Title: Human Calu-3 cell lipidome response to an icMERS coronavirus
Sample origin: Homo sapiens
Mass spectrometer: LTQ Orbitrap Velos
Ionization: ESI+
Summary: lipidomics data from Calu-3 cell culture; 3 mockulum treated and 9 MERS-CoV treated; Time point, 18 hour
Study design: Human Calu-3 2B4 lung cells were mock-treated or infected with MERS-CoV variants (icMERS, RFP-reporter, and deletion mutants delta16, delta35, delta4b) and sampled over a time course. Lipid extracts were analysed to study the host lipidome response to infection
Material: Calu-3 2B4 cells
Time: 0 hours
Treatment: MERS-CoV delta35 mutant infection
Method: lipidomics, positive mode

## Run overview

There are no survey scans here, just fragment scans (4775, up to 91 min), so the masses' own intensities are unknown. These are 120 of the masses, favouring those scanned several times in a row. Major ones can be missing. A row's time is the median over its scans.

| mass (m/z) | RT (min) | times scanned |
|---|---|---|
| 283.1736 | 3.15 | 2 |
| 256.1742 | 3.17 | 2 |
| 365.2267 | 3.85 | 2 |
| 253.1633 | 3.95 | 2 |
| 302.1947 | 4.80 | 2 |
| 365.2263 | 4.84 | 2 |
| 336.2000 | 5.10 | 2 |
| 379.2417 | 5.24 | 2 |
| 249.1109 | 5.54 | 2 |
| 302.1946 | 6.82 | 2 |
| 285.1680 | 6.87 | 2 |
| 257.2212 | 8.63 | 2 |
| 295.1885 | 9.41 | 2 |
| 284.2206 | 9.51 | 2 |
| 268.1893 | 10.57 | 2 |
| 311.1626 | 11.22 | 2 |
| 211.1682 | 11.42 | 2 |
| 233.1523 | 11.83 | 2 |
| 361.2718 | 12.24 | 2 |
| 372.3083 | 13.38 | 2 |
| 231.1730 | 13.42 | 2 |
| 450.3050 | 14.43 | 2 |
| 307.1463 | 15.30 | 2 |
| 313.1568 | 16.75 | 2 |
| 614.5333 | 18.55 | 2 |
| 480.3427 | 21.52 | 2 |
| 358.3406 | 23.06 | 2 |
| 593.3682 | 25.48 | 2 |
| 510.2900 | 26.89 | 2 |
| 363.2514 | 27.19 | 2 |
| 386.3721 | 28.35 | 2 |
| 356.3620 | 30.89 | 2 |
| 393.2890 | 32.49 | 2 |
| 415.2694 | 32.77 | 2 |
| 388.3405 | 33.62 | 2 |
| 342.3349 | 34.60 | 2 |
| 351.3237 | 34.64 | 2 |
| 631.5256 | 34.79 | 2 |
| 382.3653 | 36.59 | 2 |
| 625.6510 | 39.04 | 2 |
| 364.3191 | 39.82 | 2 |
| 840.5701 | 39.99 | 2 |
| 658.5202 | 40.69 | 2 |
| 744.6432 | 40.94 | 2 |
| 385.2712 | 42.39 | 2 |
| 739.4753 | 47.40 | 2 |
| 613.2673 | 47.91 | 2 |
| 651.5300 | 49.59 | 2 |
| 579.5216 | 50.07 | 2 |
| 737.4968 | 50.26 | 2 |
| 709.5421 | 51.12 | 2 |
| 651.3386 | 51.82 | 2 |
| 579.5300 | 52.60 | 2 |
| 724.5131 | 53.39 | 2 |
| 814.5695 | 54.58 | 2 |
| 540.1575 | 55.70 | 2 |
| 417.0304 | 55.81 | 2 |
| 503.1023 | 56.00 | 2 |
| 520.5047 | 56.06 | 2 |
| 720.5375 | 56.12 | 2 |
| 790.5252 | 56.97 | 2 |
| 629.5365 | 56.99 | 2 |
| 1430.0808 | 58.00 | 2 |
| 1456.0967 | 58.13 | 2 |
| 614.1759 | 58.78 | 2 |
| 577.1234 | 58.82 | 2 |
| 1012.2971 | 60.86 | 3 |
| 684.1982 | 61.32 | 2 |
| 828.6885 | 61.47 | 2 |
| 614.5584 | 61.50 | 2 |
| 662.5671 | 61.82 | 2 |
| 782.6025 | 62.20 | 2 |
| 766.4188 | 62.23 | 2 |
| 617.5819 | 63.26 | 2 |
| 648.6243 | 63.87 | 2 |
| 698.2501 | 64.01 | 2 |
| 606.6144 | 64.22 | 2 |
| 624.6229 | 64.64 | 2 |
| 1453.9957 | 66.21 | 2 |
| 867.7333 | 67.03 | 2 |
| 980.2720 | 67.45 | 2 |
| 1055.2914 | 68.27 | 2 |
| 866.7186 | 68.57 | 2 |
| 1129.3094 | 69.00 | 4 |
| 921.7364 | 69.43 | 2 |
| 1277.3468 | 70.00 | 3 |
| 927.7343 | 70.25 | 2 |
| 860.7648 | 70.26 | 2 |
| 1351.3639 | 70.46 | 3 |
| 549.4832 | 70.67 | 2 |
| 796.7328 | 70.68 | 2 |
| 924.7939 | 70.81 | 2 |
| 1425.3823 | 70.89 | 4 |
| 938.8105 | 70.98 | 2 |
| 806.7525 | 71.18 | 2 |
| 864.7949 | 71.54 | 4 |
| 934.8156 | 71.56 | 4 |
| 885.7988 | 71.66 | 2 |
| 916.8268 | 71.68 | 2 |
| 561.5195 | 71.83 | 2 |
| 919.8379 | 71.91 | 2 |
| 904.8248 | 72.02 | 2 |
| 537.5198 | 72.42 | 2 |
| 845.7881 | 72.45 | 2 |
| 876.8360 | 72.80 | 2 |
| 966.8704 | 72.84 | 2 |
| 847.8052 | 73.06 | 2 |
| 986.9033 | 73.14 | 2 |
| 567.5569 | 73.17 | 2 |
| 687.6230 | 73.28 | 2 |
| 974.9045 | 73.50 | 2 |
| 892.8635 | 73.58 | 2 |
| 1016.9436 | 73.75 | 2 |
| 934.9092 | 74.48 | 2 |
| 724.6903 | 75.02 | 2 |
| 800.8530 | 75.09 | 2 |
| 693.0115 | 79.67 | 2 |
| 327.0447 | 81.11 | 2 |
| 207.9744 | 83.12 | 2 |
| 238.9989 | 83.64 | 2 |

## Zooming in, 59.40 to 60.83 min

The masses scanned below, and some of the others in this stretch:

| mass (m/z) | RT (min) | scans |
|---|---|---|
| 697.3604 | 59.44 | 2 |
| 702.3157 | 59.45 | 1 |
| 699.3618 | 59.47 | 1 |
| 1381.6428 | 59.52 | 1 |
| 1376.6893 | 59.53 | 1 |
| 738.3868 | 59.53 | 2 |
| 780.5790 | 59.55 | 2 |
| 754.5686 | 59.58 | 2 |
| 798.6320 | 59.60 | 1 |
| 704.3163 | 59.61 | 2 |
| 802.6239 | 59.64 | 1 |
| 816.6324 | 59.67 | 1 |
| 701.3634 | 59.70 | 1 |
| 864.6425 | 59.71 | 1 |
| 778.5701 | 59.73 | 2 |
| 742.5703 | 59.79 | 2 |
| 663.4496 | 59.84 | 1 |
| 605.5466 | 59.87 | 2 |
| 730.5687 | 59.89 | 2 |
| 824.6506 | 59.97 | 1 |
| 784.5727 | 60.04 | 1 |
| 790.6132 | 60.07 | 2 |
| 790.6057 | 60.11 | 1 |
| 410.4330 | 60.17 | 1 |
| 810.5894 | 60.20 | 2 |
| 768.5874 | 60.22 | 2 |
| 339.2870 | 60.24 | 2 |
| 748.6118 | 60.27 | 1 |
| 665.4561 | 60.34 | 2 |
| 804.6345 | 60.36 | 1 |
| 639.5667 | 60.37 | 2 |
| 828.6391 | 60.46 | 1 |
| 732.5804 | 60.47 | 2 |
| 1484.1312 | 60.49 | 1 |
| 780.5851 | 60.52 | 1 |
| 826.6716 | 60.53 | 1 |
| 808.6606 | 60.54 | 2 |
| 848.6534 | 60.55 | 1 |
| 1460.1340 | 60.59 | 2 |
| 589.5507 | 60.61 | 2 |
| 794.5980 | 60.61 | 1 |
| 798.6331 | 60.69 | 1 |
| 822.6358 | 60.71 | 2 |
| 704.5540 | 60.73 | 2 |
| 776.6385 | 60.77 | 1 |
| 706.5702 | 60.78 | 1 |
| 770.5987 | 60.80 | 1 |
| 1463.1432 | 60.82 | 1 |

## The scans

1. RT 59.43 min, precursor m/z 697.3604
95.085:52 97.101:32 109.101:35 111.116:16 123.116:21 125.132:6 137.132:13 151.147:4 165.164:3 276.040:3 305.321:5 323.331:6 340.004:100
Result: Low-mass fragments fit 137.132 C10H17+, 125.132 C9H17+, 123.116 C9H15+, 111.116 C8H15+, 109.101 C8H13+, 97.101 C7H13+, 95.085 C7H11+. No confident formula. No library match.

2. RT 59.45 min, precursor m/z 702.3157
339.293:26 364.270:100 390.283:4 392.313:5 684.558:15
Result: No confident formula. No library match.

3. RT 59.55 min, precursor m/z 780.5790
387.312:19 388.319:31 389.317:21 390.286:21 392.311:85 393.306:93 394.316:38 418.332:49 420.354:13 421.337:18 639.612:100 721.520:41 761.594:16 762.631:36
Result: Ion formula probably C45H81NO7P+. What was isolated is the M+2 isotope of that ion.

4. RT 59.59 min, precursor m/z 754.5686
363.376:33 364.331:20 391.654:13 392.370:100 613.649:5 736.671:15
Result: Composition C43H81NO7P+; not identified further. This scan alone may not settle the call. Much of the strong signal is not assigned to this ion.

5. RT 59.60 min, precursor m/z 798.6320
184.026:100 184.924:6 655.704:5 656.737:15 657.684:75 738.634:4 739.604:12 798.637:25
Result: Ion formula probably C46H89NO7P+. This scan alone may not settle the call. Much of the strong signal is not assigned to this ion.

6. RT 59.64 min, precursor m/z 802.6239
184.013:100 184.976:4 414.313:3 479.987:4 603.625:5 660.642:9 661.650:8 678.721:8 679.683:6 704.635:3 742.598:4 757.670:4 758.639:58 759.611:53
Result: Ion formula probably C45H89NO8P+. This scan alone may not settle the call. Confidence 0.63.
Peak assignments:
- 758.639 C44H89NO6P+ (loss of CO2)
- 661.650 C44H85O3+

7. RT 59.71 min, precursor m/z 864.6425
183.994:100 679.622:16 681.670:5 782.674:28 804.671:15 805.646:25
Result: A weak lead: PC 42:5, C50H90NO8P, [M+H]+. Confidence 0.61.
Peak assignments:
- 805.646 C49H90O6P+ (loss of CHNO2)
- 679.622 C43H83O5+

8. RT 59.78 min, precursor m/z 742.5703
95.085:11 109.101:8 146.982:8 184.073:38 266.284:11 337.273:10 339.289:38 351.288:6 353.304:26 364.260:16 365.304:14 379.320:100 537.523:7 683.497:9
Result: C42H81NO7P+; most likely C42H80NO7P as [M+H]+. No structure assigned. Confidence 0.93.
Peak assignments:
- 683.497 C39H72O7P+ (loss of C3H9N)
- 537.523 C35H69O3+
- 379.320 C24H43O3+
- 365.304 C23H41O3+
- 364.260 C18H39NO4P+
- 353.304 C22H41O3+
- 351.288 C22H39O3+
- 339.289 C21H39O3+
- 337.273 C21H37O3+
- 266.284 C18H36N+
- 184.073 C5H15NO4P+
- 109.101 C8H13+
- 95.085 C7H11+

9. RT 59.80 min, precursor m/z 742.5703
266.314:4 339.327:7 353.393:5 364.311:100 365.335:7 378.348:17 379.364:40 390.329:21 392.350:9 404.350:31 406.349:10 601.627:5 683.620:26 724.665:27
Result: Ion formula probably C42H81NO7P+. This scan alone may not settle the call. Confidence 0.79.
Peak assignments:
- 404.350 C26H46NO2+
- 392.350 C25H46NO2+

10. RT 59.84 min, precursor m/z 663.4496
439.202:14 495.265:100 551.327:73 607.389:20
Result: Likely Tris(2,4-di-tert-butylphenyl)phosphate, CC(C)(C)c1ccc(OP(=O)(Oc2ccc(C(C)(C)C)cc2C(C)(C)C)Oc2ccc(C(C)(C)C)cc2C(C)(C)C)c(C(C)(C)C)c1 or a close isomer (C42H63O4P, [M+H]+). Confidence 0.75.
Peak assignments:
- 607.389 C38H56O4P+ (loss of C4H8)
- 551.327 C34H48O4P+
- 495.265 C30H40O4P+
- 439.202 C26H32O4P+
Chance of each structure for C42H63O4P [M+H]+:
- Tris(2,4-di-tert-butylphenyl)phosphate, CC(C)(C)c1ccc(OP(=O)(Oc2ccc(C(C)(C)C)cc2C(C)(C)C)Oc2ccc(C(C)(C)C)cc2C(C)(C)C)c(C(C)(C)C)c1 0.40
- tris(3,5-ditert-butylphenyl) phosphate, CC(C)(C)c1cc(OP(=O)(Oc2cc(C(C)(C)C)cc(C(C)(C)C)c2)Oc2cc(C(C)(C)C)cc(C(C)(C)C)c2)cc(C(C)(C)C)c1 0.04
- other 0.56

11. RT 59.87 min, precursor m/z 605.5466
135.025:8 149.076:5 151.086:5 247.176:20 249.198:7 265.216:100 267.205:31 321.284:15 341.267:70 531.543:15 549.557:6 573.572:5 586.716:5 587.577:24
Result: Ion formula probably C39H73O4+. Confidence 0.77.
Peak assignments:
- 549.557 C37H73O2+ (loss of C2O2)
- 341.267 C20H37O4+
- 265.216 C17H29O2+

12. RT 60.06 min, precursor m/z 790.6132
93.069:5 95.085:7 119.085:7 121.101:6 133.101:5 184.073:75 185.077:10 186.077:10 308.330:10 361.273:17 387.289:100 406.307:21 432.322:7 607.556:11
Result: Low-mass fragments fit 133.101 C10H13+, 121.101 C9H13+, 119.085 C9H11+, 95.085 C7H11+, 93.069 C7H9+. No confident formula. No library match.

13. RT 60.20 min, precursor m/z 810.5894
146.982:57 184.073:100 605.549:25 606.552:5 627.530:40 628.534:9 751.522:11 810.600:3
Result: No confident formula. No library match. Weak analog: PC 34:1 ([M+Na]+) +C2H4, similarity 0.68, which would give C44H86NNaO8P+.

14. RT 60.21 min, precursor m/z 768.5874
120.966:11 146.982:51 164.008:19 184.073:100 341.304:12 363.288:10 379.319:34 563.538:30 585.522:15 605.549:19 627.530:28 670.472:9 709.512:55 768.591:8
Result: No confident formula. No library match. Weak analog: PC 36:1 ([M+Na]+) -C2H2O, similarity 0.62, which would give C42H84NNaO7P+.

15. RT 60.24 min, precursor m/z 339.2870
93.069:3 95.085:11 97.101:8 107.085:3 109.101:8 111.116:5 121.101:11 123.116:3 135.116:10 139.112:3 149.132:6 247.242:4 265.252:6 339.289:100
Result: C21H39O3+; most likely C21H40O4 as [M+H-H2O]+. No structure assigned. Confidence 0.84.
Peak assignments:
- 339.289 C21H39O3+ (precursor)
- 265.252 C18H33O+ (loss of C3H6O2)
- 247.242 C18H31+ (loss of C3H8O3)
- 149.132 C11H17+
- 139.112 C9H15O+
- 135.116 C10H15+
- 123.116 C9H15+
- 121.101 C9H13+
- 111.116 C8H15+
- 109.101 C8H13+
- 107.085 C8H11+
- 97.101 C7H13+
- 95.085 C7H11+
- 93.069 C7H9+

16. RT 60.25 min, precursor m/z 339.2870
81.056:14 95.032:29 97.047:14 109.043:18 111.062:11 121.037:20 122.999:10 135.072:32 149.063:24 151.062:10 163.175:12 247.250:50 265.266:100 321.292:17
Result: Composition C21H39O3+; not identified further. This scan alone may not settle the call. Much of the strong signal is not assigned to this ion.

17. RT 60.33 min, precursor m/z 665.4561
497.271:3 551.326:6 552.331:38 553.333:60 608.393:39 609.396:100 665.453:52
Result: Neutral losses: C4H8 to 609.396. Ranked ion formulas (unconfirmed): C38H65O9+, score 0.20. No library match.

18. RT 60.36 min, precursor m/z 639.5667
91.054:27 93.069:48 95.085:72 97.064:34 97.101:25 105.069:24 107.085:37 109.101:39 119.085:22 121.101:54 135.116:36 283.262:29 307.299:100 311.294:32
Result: Ion formula probably C43H75O3+.
Peak assignments:
- 311.294 C20H39O2+
- 307.299 C21H39O+
- 283.262 C18H35O2+
- 135.116 C10H15+
- 121.101 C9H13+
- 119.085 C9H11+
- 109.101 C8H13+
- 107.085 C8H11+
- 105.069 C8H9+
- 97.101 C7H13+
- 97.064 C6H9O+
- 95.085 C7H11+
- 93.069 C7H9+
- 91.054 C7H7+

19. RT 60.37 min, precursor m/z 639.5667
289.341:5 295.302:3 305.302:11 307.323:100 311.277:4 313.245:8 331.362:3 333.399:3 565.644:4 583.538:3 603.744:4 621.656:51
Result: Ion formula probably C43H75O3+. This scan alone may not settle the call. Much of the strong signal is not assigned to this ion.

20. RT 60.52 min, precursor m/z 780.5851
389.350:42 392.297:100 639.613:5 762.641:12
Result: Ion formula probably C45H83NO7P+. This scan alone may not settle the call.

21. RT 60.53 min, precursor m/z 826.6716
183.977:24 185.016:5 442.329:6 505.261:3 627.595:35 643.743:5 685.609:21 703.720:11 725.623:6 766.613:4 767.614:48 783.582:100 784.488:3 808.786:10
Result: Ion formula probably C48H92NO9+. This scan alone may not settle the call. Much of the strong signal is not assigned to this ion.

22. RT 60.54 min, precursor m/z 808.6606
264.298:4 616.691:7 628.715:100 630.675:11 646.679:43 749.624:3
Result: Composition C48H90NO8+; not identified further. This scan alone may not settle the call. Much of the strong signal is not assigned to this ion.

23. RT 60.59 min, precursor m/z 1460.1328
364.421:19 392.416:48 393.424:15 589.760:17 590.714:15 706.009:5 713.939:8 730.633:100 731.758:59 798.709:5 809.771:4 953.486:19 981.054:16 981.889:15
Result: Ion formula probably C82H161N2O14P2+. Another ion of the same compound would help confirm this. Much of the strong signal is not assigned to this ion.

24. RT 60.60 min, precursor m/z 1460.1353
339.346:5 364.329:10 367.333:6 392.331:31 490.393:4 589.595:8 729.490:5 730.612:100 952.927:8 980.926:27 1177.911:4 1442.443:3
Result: Composition C82H161N2O14P2+; not identified further. Another ion of the same compound would help confirm this. Much of the strong signal is not assigned to this ion.

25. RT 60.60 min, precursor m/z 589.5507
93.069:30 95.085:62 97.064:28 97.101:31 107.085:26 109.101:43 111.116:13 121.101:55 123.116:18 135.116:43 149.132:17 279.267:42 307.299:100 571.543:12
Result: Composition C39H73O3+; not identified further. Confidence 0.99.
Peak assignments:
- 571.543 C39H71O2+ (loss of H2O)
- 307.299 C21H39O+
- 279.267 C19H35O+
- 149.132 C11H17+
- 135.116 C10H15+
- 123.116 C9H15+
- 121.101 C9H13+
- 111.116 C8H15+
- 109.101 C8H13+
- 107.085 C8H11+
- 97.101 C7H13+
- 97.064 C6H9O+
- 95.085 C7H11+
- 93.069 C7H9+

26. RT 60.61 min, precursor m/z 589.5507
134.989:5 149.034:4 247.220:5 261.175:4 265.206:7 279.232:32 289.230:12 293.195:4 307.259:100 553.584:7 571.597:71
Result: Composition C39H73O3+; not identified further. This scan alone may not settle the call. Much of the strong signal is not assigned to this ion.

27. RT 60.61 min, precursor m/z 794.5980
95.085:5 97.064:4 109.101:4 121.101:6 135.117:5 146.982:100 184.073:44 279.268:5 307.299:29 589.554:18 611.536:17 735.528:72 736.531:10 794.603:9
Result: A weak lead: PC O-36:2, C44H86NO7P, [M+Na]+. Confidence 0.66.
Peak assignments:
- 794.603 C44H86NNaO7P+ (precursor)
- 735.528 C41H77NaO7P+ (loss of C3H9N)
- 307.299 C21H39O+
- 279.268 C19H35O+
- 146.982 C2H5NaO4P+
- 135.117 C10H15+
- 121.101 C9H13+
- 109.101 C8H13+
- 95.085 C7H11+

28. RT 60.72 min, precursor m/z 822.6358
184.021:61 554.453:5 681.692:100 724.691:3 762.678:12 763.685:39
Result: Composition C48H89NO7P+; not identified further. This scan alone may not settle the call.

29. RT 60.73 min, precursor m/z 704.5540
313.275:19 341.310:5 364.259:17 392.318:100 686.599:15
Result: Ion formula probably C39H79NO7P+. This scan alone may not settle the call. Much of the strong signal is not assigned to this ion.

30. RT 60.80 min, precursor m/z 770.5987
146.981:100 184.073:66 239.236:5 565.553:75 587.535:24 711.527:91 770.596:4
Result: Ion formula probably C42H86NNaO7P+. Confidence 0.81.
Peak assignments:
- 770.596 C42H86NNaO7P+ (precursor)
- 711.527 C39H77NaO7P+ (loss of C3H9N)
- 565.553 C37H73O3+
- 239.236 C16H31O+
- 146.981 C2H5NaO4P+

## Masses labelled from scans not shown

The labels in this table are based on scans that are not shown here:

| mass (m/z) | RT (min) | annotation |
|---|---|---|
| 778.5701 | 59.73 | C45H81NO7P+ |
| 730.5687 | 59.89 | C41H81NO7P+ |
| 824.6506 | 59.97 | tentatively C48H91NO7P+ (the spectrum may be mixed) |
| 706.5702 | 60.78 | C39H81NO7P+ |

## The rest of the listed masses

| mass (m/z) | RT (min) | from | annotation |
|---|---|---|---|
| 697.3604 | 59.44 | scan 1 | unknown |
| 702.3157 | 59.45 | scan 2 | unknown |
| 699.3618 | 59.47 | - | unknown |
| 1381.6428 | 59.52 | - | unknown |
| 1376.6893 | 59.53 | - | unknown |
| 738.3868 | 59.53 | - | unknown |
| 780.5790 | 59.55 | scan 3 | perhaps an isotope peak of C45H81NO7P+ |
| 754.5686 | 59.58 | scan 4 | probably C43H81NO7P+ (the spectrum may be mixed) |
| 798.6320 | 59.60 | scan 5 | tentatively C46H89NO7P+ (the spectrum may be mixed) |
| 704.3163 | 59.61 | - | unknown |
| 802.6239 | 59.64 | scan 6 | tentatively C45H89NO8P+ |
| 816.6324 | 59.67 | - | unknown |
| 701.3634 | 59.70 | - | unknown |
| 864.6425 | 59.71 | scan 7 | tentatively PC 42:5, C50H90NO8P [M+H]+ |
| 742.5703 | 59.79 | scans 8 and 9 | probably C42H80NO7P [M+H]+ |
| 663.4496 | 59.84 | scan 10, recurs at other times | likely Tris(2,4-di-tert-butylphenyl)phosphate or an isomer, C42H63O4P [M+H]+, usually a lab contaminant (perhaps background, or a peak's tail) |
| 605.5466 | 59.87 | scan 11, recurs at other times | tentatively C39H73O4+ (perhaps background, or a peak's tail) |
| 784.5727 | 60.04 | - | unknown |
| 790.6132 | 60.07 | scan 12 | unknown |
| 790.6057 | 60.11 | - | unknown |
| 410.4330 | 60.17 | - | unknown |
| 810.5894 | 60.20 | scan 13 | unknown |
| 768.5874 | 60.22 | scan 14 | unknown |
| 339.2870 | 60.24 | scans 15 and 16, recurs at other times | probably C21H40O4 [M+H-H2O]+ (perhaps background, or a peak's tail) |
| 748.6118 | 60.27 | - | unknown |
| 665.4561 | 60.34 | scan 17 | unknown |
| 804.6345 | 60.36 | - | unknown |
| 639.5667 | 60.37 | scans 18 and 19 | tentatively C43H75O3+ |
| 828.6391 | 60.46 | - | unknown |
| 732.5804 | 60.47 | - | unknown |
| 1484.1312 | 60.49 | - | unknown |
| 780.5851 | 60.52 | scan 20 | tentatively C45H83NO7P+ |
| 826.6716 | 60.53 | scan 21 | tentatively C48H92NO9+ (the spectrum may be mixed) |
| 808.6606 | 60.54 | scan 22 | probably C48H90NO8+ (the spectrum may be mixed) |
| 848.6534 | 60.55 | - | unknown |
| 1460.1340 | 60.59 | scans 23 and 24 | tentatively C82H161N2O14P2+ (the spectrum may be mixed) |
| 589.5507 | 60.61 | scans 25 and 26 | C39H73O3+ |
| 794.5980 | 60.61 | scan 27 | tentatively PC O-36:2, C44H86NO7P [M+Na]+ |
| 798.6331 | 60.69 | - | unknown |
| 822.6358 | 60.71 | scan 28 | probably C48H89NO7P+ |
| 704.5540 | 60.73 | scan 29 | tentatively C39H79NO7P+ (the spectrum may be mixed) |
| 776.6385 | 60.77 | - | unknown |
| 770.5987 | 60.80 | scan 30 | tentatively C42H86NNaO7P+ |
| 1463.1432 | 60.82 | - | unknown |